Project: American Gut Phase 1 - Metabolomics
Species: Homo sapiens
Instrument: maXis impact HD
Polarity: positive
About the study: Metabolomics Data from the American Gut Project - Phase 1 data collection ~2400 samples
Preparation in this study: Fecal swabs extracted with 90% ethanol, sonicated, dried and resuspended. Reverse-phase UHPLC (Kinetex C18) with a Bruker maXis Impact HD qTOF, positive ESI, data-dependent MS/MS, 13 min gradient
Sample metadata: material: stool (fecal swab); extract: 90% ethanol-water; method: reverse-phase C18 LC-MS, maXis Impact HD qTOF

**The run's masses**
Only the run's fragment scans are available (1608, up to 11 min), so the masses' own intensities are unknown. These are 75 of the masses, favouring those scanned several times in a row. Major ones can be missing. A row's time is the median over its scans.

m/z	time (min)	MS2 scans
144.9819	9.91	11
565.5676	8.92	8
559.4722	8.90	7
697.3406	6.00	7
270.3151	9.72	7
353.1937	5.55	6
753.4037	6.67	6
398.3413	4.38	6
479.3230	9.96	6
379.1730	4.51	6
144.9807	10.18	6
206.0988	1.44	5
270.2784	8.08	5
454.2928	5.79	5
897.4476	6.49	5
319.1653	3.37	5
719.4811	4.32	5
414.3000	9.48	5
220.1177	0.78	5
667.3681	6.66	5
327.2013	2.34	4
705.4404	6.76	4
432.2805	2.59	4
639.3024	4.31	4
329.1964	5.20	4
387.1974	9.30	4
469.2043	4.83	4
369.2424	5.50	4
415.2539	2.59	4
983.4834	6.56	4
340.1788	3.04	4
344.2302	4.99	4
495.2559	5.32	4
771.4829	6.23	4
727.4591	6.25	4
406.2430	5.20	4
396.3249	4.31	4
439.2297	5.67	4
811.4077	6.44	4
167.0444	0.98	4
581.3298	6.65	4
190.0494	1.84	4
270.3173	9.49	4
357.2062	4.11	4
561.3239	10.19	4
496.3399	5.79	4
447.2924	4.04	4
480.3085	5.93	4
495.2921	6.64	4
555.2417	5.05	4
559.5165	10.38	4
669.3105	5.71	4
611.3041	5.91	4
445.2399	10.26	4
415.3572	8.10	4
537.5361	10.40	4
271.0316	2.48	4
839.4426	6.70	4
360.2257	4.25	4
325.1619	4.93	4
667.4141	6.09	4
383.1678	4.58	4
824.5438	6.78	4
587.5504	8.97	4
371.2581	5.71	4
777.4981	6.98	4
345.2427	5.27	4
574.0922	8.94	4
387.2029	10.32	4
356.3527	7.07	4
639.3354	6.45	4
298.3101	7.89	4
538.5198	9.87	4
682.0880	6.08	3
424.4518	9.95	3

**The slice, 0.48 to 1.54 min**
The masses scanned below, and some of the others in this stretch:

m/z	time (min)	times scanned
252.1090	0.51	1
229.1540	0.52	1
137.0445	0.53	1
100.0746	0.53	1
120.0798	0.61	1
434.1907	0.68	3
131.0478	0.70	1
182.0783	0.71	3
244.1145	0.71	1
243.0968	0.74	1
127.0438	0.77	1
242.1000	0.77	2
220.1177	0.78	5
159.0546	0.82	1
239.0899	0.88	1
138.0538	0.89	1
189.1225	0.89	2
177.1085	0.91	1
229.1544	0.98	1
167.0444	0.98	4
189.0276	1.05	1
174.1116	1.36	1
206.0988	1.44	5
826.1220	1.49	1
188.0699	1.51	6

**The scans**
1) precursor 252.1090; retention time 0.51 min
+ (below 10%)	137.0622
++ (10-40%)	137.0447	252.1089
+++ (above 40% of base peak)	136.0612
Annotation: [M+H]+ of C10H13N5O3; best candidate, uncertain: Deoxyadenosine, Nc1ncnc2c1ncn2C1CC(O)C(CO)O1. Estimated probability 0.60.
Fragment ions:
  252.1089: C10H14N5O3+ (precursor)
  137.0447: C5H5N4O+ loss of C5H9NO2
  136.0612: C5H6N5+ loss of C5H8O3
Ranked candidates for C10H13N5O3 [M+H]+:
  Deoxyadenosine, Nc1ncnc2c1ncn2C1CC(O)C(CO)O1 60%
  5'-deoxyadenosine, CC1OC(n2cnc3c(N)ncnc32)C(O)C1O 4%
  cordycepin, Nc1ncnc2c1ncn2C1OC(CO)CC1O 4%
  none of these 32%

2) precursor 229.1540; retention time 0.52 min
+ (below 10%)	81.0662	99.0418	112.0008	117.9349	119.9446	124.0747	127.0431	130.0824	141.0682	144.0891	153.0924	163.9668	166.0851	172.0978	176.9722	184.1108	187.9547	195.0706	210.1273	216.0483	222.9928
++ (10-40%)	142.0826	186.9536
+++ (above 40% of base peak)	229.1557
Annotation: Ion formula C11H21N2O3+; adduct and structure open. A better scan would help confirm this.

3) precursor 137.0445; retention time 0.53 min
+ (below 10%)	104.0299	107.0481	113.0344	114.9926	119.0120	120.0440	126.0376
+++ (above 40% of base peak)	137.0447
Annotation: Tentative composition C4H9O5+. A better scan would help confirm this.

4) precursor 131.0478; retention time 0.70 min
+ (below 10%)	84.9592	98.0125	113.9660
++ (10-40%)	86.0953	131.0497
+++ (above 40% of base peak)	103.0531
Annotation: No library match. No formula scored well. Precursor loses CO to 103.0531.

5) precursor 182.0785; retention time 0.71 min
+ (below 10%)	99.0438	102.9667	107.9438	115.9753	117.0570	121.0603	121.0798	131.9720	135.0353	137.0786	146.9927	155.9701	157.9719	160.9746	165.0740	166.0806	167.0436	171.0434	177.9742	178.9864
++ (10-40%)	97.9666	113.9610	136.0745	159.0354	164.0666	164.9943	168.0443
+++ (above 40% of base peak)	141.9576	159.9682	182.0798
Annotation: Likely inorganic or metal-containing ion. A better scan would help confirm this. Estimated probability 0.78.

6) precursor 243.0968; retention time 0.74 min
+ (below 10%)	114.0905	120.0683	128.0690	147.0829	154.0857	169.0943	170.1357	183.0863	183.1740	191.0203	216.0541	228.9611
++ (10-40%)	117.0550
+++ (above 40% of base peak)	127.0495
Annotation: Likely formula C10H14N2O5 ([M+H]+, ion C10H15N2O5+). Estimated probability 0.89.
Fragment ions:
  154.0857: C8H12NO2+ loss of C2H3NO3
  127.0495: C5H7N2O2+ loss of C5H8O3
  117.0550: C5H9O3+ loss of C5H6N2O2
  114.0905: C6H12NO+ loss of C4H3NO4
Ranked candidates for C10H14N2O5 [M+H]+:
  Thymidine, Cc1cn(C2CC(O)C(CO)O2)c(=O)[nH]c1=O 43%
  none of these 57%

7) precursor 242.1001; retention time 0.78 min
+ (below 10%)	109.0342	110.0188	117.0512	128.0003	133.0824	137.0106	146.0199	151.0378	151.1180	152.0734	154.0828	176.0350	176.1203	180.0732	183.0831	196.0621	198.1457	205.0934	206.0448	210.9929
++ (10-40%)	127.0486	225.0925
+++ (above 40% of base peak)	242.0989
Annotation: Ion formula C9H17NNaO5+; adduct and structure open. Another ion of the same compound would help confirm this.

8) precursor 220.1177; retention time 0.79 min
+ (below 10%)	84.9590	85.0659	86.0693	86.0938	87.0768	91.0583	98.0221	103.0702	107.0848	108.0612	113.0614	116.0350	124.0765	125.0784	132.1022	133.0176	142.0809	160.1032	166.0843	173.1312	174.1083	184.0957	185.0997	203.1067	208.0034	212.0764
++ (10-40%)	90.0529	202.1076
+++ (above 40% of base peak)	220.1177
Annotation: Ion formula C9H18NO5+; adduct and structure open. A better scan would help confirm this.

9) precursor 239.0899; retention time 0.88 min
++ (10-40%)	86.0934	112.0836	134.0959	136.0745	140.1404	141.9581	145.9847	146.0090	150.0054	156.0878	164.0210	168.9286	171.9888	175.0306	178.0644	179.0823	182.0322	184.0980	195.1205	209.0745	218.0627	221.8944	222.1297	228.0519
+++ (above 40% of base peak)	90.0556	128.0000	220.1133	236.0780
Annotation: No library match. No formula scored well. By mass alone: 134.0959 C9H12N+, 90.0556 C3H8NO2+.

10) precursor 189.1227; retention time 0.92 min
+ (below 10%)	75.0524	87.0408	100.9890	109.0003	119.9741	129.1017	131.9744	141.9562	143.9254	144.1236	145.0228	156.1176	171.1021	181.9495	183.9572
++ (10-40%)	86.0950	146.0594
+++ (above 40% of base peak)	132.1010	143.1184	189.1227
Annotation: Likely Gly-Leu, CC(C)CC(NC(=O)CN)C(=O)O or a close isomer (C8H16N2O3, [M+H]+). Estimated probability 0.71. Class: Carboxylic acids and derivatives. A better scan would help confirm this.
Fragment ions:
  189.1227: C8H17N2O3+ (precursor)
  143.1184: C7H15N2O+ loss of CH2O2
  132.1010: C6H14NO2+ loss of C2H3NO
  129.1017: C6H13N2O+ loss of C2H4O2

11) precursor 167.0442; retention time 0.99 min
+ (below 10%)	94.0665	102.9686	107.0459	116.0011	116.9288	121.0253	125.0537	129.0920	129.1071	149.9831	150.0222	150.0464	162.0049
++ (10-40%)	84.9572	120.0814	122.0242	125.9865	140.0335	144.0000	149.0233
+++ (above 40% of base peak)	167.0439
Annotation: Ion formula C7H7N2O3+; adduct and structure open. A better scan would help confirm this.

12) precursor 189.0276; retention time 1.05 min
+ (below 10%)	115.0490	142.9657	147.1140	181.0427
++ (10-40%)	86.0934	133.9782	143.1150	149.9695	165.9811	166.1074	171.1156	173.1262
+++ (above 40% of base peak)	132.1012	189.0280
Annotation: Tentative composition C7H6N2NaO3+. Another ion of the same compound would help confirm this. Much of the strong signal is not assigned to this ion.

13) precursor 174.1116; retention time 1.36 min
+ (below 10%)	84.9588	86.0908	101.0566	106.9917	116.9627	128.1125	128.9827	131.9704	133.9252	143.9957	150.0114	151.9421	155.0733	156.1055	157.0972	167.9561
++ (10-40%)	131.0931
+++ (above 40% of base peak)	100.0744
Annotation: Likely formula C8H15NO3 ([M+H]+, ion C8H16NO3+).

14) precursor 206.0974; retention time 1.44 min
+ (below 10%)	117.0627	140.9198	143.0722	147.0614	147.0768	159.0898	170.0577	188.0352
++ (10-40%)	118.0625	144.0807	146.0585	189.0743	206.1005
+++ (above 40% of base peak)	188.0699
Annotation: Tentative composition C15H12N+. May be an in-source fragment. Much of the strong signal is not assigned to this ion.

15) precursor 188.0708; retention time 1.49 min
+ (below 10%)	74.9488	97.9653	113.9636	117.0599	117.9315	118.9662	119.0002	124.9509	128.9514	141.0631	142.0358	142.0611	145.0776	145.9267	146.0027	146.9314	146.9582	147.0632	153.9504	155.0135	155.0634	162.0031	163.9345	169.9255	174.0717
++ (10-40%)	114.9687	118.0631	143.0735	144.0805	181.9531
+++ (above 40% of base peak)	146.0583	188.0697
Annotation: Ion formula C11H10NO2+; adduct and structure open.

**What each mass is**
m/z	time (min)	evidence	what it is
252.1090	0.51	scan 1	tentatively Deoxyadenosine, C10H13N5O3 [M+H]+
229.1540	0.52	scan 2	probably C11H21N2O3+
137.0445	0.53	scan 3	tentatively C4H9O5+
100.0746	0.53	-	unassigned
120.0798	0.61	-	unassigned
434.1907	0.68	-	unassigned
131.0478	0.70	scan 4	unassigned
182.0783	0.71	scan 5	probably an inorganic or metal-containing ion
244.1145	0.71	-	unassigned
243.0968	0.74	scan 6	probably C10H14N2O5 [M+H]+
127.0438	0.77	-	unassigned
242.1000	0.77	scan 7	probably C9H17NNaO5+
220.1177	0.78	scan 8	probably C9H18NO5+
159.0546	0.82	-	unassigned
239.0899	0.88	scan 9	unassigned
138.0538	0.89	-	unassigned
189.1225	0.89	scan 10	likely Gly-Leu or an isomer, C8H16N2O3 [M+H]+
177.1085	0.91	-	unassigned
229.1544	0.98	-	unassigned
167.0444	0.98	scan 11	probably C7H7N2O3+
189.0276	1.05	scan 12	tentatively C7H6N2NaO3+ (the spectrum may be mixed)
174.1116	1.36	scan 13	probably C8H15NO3 [M+H]+
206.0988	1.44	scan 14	tentatively C15H12N+ (the spectrum may be mixed)
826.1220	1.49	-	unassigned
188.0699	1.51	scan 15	probably C11H10NO2+